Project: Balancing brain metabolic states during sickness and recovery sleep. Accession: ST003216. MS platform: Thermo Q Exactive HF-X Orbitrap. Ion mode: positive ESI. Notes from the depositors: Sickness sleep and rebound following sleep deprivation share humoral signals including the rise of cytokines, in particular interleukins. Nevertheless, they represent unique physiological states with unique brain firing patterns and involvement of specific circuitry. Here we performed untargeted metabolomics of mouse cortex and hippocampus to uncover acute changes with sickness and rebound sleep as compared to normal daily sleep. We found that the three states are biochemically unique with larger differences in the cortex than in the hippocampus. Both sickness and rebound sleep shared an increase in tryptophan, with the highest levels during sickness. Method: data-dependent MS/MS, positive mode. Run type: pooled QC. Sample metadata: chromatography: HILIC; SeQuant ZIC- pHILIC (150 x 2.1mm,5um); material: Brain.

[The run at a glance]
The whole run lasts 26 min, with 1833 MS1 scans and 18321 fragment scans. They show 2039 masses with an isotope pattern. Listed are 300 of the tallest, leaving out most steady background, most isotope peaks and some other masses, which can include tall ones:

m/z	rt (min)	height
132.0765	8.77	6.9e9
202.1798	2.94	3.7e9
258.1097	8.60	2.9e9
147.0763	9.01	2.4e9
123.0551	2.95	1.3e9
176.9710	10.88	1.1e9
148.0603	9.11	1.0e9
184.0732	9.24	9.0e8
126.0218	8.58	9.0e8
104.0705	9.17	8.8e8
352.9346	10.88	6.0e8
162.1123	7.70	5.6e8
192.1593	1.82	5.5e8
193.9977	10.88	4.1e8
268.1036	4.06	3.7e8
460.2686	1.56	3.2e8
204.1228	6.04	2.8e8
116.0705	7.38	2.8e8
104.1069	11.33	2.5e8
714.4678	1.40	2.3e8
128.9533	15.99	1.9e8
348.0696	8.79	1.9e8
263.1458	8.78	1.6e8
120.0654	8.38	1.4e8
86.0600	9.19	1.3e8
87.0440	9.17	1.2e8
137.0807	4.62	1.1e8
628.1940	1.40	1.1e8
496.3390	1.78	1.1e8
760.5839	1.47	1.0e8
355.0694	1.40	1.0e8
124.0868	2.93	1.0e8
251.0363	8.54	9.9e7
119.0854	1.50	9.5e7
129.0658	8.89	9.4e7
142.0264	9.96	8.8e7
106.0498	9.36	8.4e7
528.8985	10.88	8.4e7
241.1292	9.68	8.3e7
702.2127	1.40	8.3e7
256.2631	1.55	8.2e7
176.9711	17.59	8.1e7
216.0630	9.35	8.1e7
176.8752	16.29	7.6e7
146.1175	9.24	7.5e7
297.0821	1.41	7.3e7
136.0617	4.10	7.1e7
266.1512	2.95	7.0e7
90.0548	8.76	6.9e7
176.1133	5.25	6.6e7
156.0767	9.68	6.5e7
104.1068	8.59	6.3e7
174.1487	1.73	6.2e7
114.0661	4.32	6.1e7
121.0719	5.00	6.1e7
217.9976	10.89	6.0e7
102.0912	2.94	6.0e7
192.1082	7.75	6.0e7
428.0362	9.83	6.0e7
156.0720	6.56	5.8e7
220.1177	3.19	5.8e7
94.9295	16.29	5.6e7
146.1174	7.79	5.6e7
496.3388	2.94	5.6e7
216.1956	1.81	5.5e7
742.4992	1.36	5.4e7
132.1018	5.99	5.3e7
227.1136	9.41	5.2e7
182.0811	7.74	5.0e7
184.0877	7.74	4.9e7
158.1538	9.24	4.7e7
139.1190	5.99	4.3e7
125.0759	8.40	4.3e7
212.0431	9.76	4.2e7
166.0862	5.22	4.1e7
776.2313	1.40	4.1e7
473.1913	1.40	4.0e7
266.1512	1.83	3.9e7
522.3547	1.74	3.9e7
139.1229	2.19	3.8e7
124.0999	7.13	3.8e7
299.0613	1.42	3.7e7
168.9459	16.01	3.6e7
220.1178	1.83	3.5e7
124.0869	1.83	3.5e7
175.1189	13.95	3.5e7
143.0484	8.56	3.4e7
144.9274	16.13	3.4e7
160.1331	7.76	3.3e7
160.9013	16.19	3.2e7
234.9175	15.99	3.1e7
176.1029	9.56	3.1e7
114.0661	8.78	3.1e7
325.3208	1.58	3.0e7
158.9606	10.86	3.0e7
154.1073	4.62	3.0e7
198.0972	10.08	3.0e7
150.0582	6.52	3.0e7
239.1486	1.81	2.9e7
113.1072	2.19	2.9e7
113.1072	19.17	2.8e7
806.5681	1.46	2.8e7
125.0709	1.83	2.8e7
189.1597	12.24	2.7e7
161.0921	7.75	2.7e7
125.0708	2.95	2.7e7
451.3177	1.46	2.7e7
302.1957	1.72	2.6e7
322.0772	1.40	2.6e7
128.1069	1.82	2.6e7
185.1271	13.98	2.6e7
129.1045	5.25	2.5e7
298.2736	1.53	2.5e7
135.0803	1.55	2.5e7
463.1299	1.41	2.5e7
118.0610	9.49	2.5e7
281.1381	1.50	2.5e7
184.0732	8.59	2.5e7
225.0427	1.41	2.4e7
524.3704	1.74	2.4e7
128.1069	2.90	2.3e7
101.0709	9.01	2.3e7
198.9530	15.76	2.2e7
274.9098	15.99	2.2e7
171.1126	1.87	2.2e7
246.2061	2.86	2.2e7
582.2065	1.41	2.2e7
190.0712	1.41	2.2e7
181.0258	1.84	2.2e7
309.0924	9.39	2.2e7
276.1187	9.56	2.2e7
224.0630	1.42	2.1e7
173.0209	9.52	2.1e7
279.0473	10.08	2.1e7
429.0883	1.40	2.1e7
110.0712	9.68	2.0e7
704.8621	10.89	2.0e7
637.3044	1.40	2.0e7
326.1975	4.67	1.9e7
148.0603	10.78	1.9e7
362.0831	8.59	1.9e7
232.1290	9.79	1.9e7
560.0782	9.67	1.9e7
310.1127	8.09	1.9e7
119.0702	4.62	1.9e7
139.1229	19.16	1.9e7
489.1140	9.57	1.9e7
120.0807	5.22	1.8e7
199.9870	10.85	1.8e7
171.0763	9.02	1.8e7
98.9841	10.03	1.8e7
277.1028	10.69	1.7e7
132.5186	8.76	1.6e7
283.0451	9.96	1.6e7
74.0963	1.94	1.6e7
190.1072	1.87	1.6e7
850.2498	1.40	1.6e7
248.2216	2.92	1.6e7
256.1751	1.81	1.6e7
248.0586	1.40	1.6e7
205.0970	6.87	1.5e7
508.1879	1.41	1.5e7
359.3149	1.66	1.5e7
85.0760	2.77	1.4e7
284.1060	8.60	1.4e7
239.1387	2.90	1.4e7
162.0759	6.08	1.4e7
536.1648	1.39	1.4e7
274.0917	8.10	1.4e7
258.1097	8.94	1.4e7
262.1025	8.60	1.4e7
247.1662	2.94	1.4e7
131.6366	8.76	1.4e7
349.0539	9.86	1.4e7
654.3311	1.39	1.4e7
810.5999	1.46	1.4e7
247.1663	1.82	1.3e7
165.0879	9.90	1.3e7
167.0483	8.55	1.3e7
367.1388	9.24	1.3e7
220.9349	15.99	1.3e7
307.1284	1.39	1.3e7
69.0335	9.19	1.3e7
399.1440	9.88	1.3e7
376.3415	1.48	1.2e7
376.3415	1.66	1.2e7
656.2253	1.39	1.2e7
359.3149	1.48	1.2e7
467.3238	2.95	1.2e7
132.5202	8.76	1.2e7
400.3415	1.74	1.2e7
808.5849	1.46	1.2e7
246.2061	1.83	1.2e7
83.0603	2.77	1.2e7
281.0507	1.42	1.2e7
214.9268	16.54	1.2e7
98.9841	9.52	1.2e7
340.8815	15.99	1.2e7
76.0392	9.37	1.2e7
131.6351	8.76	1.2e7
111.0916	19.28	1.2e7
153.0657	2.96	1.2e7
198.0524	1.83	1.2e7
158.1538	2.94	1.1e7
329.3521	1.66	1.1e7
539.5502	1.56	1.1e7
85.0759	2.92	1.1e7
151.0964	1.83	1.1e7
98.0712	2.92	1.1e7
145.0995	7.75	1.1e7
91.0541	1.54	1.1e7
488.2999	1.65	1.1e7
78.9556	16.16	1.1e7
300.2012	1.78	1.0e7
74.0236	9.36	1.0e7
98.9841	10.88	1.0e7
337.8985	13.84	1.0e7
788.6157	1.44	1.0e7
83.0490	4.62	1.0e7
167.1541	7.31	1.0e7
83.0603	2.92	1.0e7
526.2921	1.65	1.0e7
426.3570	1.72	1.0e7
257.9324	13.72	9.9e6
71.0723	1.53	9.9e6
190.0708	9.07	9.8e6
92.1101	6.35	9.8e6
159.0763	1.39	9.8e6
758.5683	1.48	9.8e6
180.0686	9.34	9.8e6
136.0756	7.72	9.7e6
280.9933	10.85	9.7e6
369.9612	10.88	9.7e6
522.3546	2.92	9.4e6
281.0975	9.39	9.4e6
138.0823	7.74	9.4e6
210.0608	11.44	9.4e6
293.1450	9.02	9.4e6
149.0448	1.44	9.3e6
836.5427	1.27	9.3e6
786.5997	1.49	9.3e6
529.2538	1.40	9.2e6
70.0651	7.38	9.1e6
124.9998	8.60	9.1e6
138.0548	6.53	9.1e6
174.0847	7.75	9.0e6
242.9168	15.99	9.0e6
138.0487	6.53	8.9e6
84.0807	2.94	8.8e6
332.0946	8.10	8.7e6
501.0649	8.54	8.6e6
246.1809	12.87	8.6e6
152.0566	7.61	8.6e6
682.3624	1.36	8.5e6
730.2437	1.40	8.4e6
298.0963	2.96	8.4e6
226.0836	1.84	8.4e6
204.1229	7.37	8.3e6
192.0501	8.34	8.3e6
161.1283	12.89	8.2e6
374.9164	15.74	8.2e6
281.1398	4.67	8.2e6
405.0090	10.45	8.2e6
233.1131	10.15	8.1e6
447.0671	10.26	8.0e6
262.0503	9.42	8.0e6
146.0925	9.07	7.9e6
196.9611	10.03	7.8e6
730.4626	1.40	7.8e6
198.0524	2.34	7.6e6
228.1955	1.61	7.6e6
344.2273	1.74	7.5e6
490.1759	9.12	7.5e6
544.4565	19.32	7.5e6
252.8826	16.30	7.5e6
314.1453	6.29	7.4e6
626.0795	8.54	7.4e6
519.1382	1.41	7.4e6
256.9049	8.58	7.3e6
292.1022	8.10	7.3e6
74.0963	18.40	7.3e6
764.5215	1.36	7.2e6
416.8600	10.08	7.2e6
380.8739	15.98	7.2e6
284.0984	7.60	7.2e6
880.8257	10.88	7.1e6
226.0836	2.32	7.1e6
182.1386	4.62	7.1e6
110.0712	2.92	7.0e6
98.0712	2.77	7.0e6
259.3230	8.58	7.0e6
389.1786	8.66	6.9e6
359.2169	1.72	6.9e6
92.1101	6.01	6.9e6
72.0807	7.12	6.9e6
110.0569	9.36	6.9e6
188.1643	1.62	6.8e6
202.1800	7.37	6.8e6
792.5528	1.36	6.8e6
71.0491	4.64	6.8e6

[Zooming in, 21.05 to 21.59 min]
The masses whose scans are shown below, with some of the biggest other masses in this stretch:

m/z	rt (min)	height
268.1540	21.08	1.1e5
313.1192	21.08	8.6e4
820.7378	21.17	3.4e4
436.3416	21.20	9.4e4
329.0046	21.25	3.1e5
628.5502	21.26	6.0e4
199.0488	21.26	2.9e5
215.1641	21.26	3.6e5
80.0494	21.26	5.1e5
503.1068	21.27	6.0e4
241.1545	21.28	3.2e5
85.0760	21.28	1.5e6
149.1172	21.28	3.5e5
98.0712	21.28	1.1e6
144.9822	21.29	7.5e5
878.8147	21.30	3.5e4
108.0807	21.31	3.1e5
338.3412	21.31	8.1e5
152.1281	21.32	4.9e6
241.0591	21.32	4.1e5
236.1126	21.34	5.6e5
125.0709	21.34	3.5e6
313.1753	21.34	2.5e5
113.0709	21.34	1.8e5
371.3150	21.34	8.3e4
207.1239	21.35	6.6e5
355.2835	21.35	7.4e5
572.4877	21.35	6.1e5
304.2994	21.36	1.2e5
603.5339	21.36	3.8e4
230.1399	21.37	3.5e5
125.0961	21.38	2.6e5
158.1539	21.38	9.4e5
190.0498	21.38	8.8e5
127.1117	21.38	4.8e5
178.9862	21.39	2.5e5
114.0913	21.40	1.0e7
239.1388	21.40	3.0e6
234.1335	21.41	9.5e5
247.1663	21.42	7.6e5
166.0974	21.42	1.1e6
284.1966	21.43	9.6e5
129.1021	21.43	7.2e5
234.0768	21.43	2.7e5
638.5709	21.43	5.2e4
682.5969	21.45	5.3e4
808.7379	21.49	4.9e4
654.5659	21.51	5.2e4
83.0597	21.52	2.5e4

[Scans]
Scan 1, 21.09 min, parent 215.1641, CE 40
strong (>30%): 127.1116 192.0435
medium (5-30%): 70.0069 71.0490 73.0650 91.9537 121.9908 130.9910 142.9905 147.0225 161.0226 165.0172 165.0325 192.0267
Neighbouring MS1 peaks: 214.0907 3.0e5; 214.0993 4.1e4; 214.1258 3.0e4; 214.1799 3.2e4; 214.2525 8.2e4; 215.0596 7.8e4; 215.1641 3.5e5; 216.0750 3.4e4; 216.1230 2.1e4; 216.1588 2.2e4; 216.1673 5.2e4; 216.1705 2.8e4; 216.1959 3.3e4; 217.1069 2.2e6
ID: Best ion formula, uncertain: C12H23O3+.

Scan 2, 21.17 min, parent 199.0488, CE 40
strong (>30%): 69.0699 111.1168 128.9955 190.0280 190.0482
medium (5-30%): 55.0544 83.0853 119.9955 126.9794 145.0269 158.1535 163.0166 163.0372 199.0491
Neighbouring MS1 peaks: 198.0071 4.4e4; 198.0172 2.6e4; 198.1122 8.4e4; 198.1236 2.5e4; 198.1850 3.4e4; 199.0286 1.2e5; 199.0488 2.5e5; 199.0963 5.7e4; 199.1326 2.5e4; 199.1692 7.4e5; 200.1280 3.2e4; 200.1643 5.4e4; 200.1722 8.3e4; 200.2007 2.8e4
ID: Unassigned. The spectrum may be mixed.

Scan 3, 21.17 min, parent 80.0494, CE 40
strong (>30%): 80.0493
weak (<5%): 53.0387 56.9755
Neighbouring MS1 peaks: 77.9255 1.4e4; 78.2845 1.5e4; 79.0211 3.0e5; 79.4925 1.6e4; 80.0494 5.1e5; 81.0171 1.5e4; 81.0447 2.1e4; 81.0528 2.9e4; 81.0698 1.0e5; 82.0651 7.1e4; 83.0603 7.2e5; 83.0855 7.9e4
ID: Ion formula C5H6N+; adduct and structure open. May be an in-source fragment.
Peak formulas, by exact mass:
80.0493 precursor
53.0387 C4H5+ (HCN lost)

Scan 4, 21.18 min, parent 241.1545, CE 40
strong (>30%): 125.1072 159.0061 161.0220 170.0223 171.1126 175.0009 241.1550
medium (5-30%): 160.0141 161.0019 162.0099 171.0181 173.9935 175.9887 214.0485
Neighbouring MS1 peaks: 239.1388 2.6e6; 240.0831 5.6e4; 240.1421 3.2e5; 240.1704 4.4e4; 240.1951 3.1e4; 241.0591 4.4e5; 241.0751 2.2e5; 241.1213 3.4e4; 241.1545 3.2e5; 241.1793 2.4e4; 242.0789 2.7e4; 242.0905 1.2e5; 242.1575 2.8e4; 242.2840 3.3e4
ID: Best ion formula, uncertain: C12H21N2O3+. Some main peaks are unassigned, so the spectrum may be mixed. The spectrum may be mixed.

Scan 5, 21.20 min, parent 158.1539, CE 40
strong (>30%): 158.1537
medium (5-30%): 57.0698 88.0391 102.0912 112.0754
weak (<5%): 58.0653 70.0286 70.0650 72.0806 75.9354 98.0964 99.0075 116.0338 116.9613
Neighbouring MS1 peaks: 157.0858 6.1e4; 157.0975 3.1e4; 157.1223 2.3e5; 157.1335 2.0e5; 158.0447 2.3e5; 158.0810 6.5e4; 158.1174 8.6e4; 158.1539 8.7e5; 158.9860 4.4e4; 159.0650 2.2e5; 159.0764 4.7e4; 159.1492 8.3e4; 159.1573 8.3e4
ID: Likely formula C9H19NO ([M+H]+, ion C9H20NO+).
Peak formulas, by exact mass:
158.1537 precursor
102.0912 C5H12NO+ (C4H8 lost)
98.0964 C6H12N+ (C3H8O lost)
72.0806 C4H10N+ (C5H10O lost)
70.0650 C4H8N+ (C5H12O lost)
58.0653 C3H8N+
57.0698 C4H9+

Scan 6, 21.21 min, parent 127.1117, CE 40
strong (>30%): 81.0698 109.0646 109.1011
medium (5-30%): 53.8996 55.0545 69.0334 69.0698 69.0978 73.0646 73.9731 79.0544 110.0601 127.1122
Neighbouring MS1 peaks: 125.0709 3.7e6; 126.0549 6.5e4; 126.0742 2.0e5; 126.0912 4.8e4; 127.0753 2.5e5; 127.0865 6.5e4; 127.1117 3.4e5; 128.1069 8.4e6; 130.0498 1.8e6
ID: Likely formula C8H14O ([M+H]+, ion C8H15O+). The spectrum may be mixed.
Peak formulas, by exact mass:
127.1122 precursor
109.1011 C8H13+ (H2O lost)
81.0698 C6H9+ (C2H6O lost)
79.0544 C6H7+
73.0646 C4H9O+ (C4H6 lost)
69.0698 C5H9+ (C3H6O lost)
69.0334 C4H5O+ (C4H10 lost)
55.0545 C4H7+ (C4H8O lost)

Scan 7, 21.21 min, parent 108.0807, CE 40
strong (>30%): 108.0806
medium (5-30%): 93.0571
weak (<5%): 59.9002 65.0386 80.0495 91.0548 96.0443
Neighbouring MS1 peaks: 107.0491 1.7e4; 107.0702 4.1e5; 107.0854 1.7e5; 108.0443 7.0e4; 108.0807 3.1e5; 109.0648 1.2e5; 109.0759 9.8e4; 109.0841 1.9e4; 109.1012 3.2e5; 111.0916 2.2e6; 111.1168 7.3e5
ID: Likely formula C7H9N ([M+H]+, ion C7H10N+).
Peak formulas, by exact mass:
108.0806 precursor
93.0571 C6H7N+•
91.0548 C7H7+ (NH3 lost)
80.0495 C5H6N+ (C2H4 lost)
65.0386 C5H5+ (C2H5N lost)
Candidates for C7H9N [M+H]+, with the chance of each:
3-ethylpyridine, CCc1cccnc1 0.21
2-ethylpyridine, CCc1ccccn1 0.10
4-Methylaniline, Cc1ccc(N)cc1 0.05
4-ethylpyridine, CCc1ccncc1 0.04
o-Toluidine, Cc1ccccc1N 0.03
something else 0.57

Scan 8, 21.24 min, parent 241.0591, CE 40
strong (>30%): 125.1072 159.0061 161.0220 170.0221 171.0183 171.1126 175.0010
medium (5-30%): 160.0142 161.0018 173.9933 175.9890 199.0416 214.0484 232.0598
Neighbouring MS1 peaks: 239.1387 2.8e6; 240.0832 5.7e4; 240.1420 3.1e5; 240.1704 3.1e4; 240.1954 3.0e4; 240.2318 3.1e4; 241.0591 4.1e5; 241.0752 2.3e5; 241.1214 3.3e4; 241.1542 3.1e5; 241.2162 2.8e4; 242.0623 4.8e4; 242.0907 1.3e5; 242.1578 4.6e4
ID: Not annotated. The spectrum may be mixed.

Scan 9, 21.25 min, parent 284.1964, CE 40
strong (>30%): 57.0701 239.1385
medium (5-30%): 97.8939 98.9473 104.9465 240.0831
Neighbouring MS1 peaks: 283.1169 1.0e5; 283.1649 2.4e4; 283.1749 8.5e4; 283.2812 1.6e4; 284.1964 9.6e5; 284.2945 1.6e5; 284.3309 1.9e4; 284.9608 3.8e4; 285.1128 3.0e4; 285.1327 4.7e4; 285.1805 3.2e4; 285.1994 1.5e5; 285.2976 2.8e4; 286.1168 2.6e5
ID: Losses from the precursor: C2H7N to 239.1385. By mass alone: 57.0701 C4H9+. Tentative formulas, best first: C14H26N3O3+, score 0.30.

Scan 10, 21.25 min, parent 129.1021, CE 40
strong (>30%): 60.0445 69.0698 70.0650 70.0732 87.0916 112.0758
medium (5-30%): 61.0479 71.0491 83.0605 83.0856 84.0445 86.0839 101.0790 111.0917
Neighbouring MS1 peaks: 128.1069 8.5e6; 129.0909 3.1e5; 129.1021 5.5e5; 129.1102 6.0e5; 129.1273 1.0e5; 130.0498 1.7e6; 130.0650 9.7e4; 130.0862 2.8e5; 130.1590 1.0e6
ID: Losses from the precursor: NH3 to 112.0758, C2H2O to 87.0916. By mass alone: 112.0758 C6H10NO+, 111.0917 C6H11N2+, 87.0916 C4H11N2+, 84.0445 C4H6NO+, 83.0856 C6H11+, 83.0605 C4H7N2+, 71.0491 C4H7O+, 70.0650 C4H8N+, 69.0698 C5H9+, 60.0445 C2H6NO+. Possible markers: 84.0445 (glutamate or glutamine fragment), 70.0650 (proline immonium). The spectrum may be mixed.

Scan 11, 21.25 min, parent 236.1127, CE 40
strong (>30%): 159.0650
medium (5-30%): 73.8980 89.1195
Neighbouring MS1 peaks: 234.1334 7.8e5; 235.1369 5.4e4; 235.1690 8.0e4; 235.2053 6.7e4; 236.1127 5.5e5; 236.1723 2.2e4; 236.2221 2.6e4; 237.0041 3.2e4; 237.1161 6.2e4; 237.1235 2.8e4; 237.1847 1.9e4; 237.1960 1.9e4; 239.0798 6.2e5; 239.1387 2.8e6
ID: [M+NH4]+ of C9H14O6; a weak lead is triacetin, CC(=O)OCC(COC(C)=O)OC(C)=O or something close to it.
Peak formulas, by exact mass:
159.0650 C7H11O4+ (C2H7NO2 lost)
Candidates for C9H14O6 [M+NH4]+, with the chance of each:
triacetin, CC(=O)OCC(COC(C)=O)OC(C)=O 0.48
dimethyl 3-acetyloxypentanedioate, COC(=O)CC(CC(=O)OC)OC(C)=O 0.03
something else 0.49

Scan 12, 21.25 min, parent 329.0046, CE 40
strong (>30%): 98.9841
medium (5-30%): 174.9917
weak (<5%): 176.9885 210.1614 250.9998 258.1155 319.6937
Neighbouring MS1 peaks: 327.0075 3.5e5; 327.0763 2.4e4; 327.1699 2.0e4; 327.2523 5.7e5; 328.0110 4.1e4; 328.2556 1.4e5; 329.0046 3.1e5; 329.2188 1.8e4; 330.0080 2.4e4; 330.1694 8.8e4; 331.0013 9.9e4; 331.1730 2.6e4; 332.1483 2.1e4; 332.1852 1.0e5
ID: Tentative formulas, best first: C7H11ClN4O7P+, score 0.14.

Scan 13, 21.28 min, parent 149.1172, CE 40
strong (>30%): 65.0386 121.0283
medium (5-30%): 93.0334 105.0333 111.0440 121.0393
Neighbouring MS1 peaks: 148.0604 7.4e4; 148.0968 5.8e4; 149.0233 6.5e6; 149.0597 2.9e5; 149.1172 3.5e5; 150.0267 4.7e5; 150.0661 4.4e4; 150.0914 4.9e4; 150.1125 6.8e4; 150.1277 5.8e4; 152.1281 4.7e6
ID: Best ion formula, uncertain: C7H17O3+. The spectrum may be mixed.

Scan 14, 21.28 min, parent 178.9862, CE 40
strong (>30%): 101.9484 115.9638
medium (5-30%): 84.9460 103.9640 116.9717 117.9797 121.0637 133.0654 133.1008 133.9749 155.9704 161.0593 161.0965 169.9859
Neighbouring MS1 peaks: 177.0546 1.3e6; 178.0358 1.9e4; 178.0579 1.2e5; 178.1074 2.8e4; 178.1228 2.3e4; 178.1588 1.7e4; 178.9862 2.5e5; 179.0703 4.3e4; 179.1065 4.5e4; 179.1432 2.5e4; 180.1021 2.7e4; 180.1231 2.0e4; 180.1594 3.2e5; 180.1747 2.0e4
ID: Likely inorganic or metal-containing ion.

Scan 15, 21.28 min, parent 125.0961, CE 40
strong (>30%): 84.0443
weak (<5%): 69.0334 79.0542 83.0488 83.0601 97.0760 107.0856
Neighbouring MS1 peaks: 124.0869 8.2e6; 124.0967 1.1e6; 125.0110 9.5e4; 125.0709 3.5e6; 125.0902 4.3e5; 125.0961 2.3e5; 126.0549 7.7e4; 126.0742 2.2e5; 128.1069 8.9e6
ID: Best ion formula, uncertain: C8H13O+. The spectrum may be mixed.

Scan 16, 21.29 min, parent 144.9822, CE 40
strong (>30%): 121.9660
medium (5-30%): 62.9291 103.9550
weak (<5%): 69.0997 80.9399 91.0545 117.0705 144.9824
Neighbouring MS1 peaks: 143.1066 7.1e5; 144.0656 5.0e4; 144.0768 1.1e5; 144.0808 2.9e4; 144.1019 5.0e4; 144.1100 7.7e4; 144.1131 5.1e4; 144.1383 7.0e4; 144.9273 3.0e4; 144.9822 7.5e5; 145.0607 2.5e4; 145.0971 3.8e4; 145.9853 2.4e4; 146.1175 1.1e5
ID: Likely inorganic or metal-containing ion.

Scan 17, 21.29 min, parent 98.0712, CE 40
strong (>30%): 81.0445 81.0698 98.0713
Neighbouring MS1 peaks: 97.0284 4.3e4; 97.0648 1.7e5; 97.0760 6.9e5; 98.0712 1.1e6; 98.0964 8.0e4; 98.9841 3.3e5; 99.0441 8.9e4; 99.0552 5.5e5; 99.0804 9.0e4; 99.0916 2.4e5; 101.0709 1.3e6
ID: Ion formula C4H8N3+; adduct and structure open. This scan alone may not settle the call.

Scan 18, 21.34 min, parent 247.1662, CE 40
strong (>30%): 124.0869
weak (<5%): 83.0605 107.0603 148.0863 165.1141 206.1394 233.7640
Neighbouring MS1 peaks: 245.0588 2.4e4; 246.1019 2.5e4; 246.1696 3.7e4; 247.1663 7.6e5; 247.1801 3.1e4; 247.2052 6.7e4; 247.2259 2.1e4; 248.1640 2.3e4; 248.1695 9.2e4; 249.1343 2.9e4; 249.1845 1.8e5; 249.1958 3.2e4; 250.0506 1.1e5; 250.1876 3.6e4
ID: Best ion formula, uncertain: C12H19N6+.
Peak formulas, by exact mass:
148.0863 C8H10N3+ (C4H9N3 lost)
124.0869 C6H10N3+

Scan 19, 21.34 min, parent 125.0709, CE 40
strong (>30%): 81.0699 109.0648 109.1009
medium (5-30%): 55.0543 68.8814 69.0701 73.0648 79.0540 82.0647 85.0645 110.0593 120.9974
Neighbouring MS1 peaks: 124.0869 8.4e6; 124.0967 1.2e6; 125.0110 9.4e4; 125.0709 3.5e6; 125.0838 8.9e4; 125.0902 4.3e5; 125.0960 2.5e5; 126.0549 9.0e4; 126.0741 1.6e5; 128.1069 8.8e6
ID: Likely formula C6H8N2O ([M+H]+, ion C6H9N2O+).

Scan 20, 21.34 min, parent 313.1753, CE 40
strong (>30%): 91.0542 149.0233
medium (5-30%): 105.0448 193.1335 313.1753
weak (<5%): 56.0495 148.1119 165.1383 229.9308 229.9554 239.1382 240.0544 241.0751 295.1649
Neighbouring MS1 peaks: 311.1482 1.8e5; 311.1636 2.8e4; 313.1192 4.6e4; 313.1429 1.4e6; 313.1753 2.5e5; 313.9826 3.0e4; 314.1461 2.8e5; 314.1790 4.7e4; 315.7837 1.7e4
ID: Tentative formulas, best first: C15H25N2O5+, score 0.95. Top candidate: [M+H]+ of C15H24N2O5. If C15H25N2O5+: fragment formulas: 193.1335 C11H17N2O+, 165.1383 C10H17N2+, 149.0233 C8H5O3+, 105.0448 C6H5N2+, 91.0542 C7H7+. The spectrum may be mixed.

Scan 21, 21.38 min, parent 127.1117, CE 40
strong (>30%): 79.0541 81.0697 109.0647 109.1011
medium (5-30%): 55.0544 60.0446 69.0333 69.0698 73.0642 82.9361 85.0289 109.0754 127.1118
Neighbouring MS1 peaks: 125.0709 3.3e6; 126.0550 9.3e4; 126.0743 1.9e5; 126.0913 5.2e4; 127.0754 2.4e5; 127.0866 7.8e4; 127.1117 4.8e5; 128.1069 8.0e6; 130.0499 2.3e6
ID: Likely formula C8H14O ([M+H]+, ion C8H15O+).
Peak formulas, by exact mass:
127.1118 precursor
109.1011 C8H13+ (H2O lost)
81.0697 C6H9+ (C2H6O lost)
79.0541 C6H7+
73.0642 C4H9O+ (C4H6 lost)
69.0698 C5H9+ (C3H6O lost)
69.0333 C4H5O+ (C4H10 lost)
55.0544 C4H7+ (C4H8O lost)

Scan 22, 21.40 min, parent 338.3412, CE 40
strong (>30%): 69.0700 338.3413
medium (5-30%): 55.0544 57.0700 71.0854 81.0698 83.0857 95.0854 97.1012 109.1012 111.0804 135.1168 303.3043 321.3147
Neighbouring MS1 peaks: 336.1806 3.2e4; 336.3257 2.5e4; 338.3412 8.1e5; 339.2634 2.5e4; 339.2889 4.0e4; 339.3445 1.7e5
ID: Likely formula C22H43NO ([M+H]+, ion C22H44NO+). Class: Fatty Acyls.
Peak formulas, by exact mass:
338.3413 precursor
321.3147 C22H41O+ (NH3 lost)
303.3043 C22H39+ (H2O + NH3 lost)
135.1168 C10H15+
111.0804 C7H11O+
109.1012 C8H13+
97.1012 C7H13+
95.0854 C7H11+
83.0857 C6H11+
81.0698 C6H9+
71.0854 C5H11+
69.0700 C5H9+
57.0700 C4H9+
55.0544 C4H7+

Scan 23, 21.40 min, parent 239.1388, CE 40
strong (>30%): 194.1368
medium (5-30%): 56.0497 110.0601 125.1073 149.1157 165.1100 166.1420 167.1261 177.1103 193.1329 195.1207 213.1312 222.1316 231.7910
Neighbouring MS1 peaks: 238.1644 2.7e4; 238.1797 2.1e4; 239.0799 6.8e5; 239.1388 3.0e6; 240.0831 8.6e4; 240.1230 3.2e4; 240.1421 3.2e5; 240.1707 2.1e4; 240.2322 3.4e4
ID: Ion formula C12H19N2O3+; adduct and structure open. This ion alone may not settle the call. Some main peaks are unassigned, so the spectrum may be mixed.

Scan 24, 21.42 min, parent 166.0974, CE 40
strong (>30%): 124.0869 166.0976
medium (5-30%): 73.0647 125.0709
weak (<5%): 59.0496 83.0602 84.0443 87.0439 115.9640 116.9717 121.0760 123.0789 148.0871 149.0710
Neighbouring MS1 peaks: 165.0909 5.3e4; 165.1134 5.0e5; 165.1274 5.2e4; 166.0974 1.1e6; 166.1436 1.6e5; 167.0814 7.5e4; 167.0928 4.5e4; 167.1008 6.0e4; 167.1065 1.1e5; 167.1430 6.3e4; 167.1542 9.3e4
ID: Ion formula C8H12N3O+; adduct and structure open.
Peak formulas, by exact mass:
166.0976 precursor
149.0710 C8H9N2O+ (NH3 lost)
125.0709 C6H9N2O+ (C2H3N lost)
124.0869 C6H10N3+ (C2H2O lost)
73.0647 C4H9O+ (C4H3N3 lost)

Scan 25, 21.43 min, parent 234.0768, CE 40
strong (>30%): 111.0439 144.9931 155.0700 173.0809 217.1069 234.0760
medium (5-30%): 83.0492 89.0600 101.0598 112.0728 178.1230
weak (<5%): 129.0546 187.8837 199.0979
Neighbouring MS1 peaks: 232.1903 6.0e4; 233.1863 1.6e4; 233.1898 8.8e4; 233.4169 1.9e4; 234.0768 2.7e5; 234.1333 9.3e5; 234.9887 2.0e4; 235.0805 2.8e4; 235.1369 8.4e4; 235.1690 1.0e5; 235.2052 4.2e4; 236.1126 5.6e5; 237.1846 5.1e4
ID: Best ion formula, uncertain: C7H17NNaO4S+. The spectrum may be mixed.

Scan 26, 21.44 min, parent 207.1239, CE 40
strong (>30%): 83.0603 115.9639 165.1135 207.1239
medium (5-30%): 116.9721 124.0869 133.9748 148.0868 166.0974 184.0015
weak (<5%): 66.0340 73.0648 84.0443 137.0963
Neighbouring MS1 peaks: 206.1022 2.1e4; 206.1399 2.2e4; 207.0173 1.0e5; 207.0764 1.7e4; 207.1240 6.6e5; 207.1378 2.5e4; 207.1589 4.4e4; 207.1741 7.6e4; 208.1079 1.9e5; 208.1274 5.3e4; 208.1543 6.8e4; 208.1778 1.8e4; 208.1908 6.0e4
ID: Ion formula C10H15N4O+; adduct and structure open.
Peak formulas, by exact mass:
207.1239 precursor
166.0974 C8H12N3O+ (C2H3N lost)
165.1135 C8H13N4+ (C2H2O lost)
148.0868 C8H10N3+ (C2H5NO lost)
124.0869 C6H10N3+ (C4H5NO lost)
84.0443 C4H6NO+
83.0603 C4H7N2+
73.0648 C4H9O+
66.0340 C4H4N+

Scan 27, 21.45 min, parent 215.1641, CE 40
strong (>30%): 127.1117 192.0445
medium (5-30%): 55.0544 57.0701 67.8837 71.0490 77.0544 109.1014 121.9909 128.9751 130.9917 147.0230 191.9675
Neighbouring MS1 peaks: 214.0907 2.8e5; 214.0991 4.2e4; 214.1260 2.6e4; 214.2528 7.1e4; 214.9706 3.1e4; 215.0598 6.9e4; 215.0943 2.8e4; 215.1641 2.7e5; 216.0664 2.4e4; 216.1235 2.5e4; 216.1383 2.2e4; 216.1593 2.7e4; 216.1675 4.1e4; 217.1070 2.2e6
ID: Likely formula C12H22O3 ([M+H]+, ion C12H23O3+).
Peak formulas, by exact mass:
127.1117 C8H15O+ (C4H8O2 lost)
109.1014 C8H13+
71.0490 C4H7O+
57.0701 C4H9+
55.0544 C4H7+

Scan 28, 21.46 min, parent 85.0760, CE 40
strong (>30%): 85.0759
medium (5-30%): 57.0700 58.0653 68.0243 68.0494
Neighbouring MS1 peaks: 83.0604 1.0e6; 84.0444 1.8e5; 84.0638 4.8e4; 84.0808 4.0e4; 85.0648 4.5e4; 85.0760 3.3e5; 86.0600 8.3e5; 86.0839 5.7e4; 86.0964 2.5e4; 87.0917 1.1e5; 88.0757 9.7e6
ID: Likely formula C4H8N2 ([M+H]+, ion C4H9N2+).
Peak formulas, by exact mass:
85.0759 precursor
68.0494 C4H6N+ (NH3 lost)
58.0653 C3H8N+ (HCN lost)
Candidates for C4H8N2 [M+H]+, with the chance of each:
2-methyl-4,5-dihydro-1H-imidazole, CC1=NCCN1 0.08
2-amino-2-methylpropanenitrile, CC(C)(N)C#N 0.04
2-methylprop-2-enimidamide, C=C(C)C(=N)N 0.03
something else 0.85

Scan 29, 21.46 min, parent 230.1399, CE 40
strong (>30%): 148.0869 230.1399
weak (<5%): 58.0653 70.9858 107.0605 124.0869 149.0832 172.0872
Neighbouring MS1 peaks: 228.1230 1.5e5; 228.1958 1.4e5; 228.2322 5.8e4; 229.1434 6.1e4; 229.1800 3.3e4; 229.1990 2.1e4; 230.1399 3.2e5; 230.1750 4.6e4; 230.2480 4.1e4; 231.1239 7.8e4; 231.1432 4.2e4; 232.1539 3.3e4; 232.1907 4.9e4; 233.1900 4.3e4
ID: Ion formula C12H16N5+; adduct and structure open.
Peak formulas, by exact mass:
230.1399 precursor
172.0872 C10H10N3+ (C2H6N2 lost)
148.0869 C8H10N3+ (C4H6N2 lost)
124.0869 C6H10N3+
107.0605 C6H7N2+
58.0653 C3H8N+

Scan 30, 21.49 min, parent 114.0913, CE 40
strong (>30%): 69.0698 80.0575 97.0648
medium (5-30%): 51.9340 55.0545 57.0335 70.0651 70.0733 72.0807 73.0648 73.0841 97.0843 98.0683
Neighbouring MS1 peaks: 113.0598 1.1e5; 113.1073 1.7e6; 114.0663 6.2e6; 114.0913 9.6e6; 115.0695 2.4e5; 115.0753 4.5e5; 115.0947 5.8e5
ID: Likely formula C6H11NO ([M+H]+, ion C6H12NO+).
Peak formulas, by exact mass:
97.0648 C6H9O+ (NH3 lost)
73.0648 C4H9O+ (C2H3N lost)
72.0807 C4H10N+ (C2H2O lost)
70.0651 C4H8N+ (C2H4O lost)
69.0698 C5H9+ (CH3NO lost)
57.0335 C3H5O+ (C3H7N lost)
55.0545 C4H7+ (C2H5NO lost)

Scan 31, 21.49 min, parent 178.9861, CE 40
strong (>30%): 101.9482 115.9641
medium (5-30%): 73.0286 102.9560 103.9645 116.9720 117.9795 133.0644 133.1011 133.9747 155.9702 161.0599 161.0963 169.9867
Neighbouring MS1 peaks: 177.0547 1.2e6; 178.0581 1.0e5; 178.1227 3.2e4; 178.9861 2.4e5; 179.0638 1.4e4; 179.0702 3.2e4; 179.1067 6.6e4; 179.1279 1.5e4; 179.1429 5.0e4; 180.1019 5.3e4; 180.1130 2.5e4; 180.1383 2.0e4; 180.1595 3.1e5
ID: Likely inorganic or metal-containing ion.

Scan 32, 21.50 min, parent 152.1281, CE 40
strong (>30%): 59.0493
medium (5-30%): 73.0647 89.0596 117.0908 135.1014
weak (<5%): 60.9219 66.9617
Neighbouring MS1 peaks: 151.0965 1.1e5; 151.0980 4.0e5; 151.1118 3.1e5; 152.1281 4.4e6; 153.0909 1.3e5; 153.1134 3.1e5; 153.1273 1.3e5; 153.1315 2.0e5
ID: Likely formula C6H14O3 ([M+NH4]+, ion C6H18NO3+). Class: Organooxygen compounds.
Peak formulas, by exact mass:
135.1014 C6H15O3+ (NH3 lost)
117.0908 C6H13O2+ (H2O + NH3 lost)
89.0596 C4H9O2+
73.0647 C4H9O+
59.0493 C3H7O+

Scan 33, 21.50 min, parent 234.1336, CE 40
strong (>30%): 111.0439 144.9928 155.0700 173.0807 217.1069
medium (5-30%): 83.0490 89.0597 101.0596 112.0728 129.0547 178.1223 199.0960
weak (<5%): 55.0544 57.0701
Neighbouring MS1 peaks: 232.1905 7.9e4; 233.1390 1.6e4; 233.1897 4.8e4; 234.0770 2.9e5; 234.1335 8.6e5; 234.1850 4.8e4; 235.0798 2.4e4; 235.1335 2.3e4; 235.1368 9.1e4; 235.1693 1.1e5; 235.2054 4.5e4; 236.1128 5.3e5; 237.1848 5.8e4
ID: Ion formula C10H20NO5+; adduct and structure open.
Peak formulas, by exact mass:
217.1069 C10H17O5+ (NH3 lost)
199.0960 C10H15O4+ (H2O + NH3 lost)
173.0807 C8H13O4+ (C2H7NO lost)
155.0700 C8H11O3+
129.0547 C6H9O3+
111.0439 C6H7O2+
101.0596 C5H9O2+
89.0597 C4H9O2+
83.0490 C5H7O+
55.0544 C4H7+

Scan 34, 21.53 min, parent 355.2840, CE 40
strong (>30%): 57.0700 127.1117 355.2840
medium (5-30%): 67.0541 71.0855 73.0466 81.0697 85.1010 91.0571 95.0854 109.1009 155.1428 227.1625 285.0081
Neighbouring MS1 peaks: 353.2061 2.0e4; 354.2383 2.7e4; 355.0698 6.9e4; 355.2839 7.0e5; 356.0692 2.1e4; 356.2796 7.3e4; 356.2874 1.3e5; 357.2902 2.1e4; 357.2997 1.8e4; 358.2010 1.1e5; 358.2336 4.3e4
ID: Ion formula C21H39O4+; adduct and structure open. May be an in-source fragment.
Peak formulas, by exact mass:
355.2840 precursor
155.1428 C10H19O+
127.1117 C8H15O+
109.1009 C8H13+
95.0854 C7H11+
85.1010 C6H13+
81.0697 C6H9+
71.0855 C5H11+
67.0541 C5H7+
57.0700 C4H9+

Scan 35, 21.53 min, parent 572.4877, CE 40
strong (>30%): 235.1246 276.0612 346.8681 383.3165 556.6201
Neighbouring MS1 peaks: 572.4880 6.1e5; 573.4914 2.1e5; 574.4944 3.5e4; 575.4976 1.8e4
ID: Lipid: TG 30:0 (C33H62O6, [M+NH4]+).

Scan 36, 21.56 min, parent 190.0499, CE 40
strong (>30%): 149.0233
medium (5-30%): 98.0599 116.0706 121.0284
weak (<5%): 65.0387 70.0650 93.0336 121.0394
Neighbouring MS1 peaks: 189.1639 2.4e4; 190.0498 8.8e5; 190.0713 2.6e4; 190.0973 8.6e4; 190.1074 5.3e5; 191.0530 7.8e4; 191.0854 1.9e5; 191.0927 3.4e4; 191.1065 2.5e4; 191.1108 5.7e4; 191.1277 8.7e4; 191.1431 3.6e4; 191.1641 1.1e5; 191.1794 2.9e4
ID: Ion formula C10H8NO3+; adduct and structure open.
Peak formulas, by exact mass:
149.0233 C8H5O3+ (C2H3N lost)
121.0284 C7H5O2+ (C3H3NO lost)

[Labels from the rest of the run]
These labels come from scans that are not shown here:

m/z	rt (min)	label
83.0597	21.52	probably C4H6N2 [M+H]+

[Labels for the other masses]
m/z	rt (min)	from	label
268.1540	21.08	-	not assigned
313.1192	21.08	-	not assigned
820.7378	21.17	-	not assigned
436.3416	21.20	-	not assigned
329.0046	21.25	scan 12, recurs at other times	not assigned (perhaps background, or a peak's tail)
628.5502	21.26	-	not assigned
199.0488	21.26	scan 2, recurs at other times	not assigned (perhaps background, or a peak's tail)
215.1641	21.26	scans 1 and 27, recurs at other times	probably C12H22O3 [M+H]+ (perhaps background, or a peak's tail)
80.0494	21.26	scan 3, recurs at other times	probably C5H6N+ (perhaps background, or a peak's tail)
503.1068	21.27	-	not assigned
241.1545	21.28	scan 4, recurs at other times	tentatively C12H21N2O3+ (the spectrum may be mixed) (perhaps background, or a peak's tail)
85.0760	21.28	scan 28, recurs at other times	probably C4H8N2 [M+H]+ (perhaps background, or a peak's tail)
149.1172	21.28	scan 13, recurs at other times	tentatively C7H17O3+ (the spectrum may be mixed) (perhaps background, or a peak's tail)
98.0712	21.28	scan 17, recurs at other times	probably C4H8N3+ (perhaps background, or a peak's tail)
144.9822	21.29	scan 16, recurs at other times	probably an inorganic or metal-containing ion (perhaps background, or a peak's tail)
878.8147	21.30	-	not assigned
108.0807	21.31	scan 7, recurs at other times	probably C7H9N [M+H]+ (perhaps background, or a peak's tail)
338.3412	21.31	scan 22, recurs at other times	probably C22H43NO [M+H]+ (perhaps background, or a peak's tail)
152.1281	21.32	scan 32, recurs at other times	probably C6H14O3 [M+NH4]+ (perhaps background, or a peak's tail)
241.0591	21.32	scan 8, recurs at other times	not assigned (perhaps background, or a peak's tail)
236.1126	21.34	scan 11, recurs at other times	tentatively triacetin or an isomer, C9H14O6 [M+NH4]+ (perhaps background, or a peak's tail)
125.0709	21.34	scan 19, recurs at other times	probably C6H8N2O [M+H]+ (perhaps background, or a peak's tail)
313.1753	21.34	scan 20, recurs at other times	not assigned (perhaps background, or a peak's tail)
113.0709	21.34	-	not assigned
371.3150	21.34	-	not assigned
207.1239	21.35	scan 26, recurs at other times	C10H15N4O+ (perhaps background, or a peak's tail)
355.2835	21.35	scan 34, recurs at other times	C21H39O4+ (perhaps background, or a peak's tail)
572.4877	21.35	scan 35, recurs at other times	TG 30:0, C33H62O6 [M+NH4]+ (perhaps background, or a peak's tail)
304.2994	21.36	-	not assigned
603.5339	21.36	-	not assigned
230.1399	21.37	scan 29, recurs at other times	C12H16N5+ (perhaps background, or a peak's tail)
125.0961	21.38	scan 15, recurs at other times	tentatively C8H13O+ (the spectrum may be mixed) (perhaps background, or a peak's tail)
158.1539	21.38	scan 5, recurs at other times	probably C9H19NO [M+H]+ (perhaps background, or a peak's tail)
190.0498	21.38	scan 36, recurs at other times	C10H8NO3+ (perhaps background, or a peak's tail)
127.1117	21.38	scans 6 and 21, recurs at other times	probably C8H14O [M+H]+ (the spectrum may be mixed) (perhaps background, or a peak's tail)
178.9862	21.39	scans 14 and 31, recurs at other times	probably an inorganic or metal-containing ion (perhaps background, or a peak's tail)
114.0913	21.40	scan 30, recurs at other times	probably C6H11NO [M+H]+ (perhaps background, or a peak's tail)
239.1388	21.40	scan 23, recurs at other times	probably C12H19N2O3+ (the spectrum may be mixed) (perhaps background, or a peak's tail)
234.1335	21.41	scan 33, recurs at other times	C10H20NO5+ (perhaps background, or a peak's tail)
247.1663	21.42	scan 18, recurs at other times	tentatively C12H19N6+ (perhaps background, or a peak's tail)
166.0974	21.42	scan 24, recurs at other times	C8H12N3O+ (perhaps background, or a peak's tail)
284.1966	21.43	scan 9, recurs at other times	not assigned (perhaps background, or a peak's tail)
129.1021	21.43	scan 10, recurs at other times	not assigned (perhaps background, or a peak's tail)
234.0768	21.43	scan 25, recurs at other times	tentatively C7H17NNaO4S+ (the spectrum may be mixed) (perhaps background, or a peak's tail)
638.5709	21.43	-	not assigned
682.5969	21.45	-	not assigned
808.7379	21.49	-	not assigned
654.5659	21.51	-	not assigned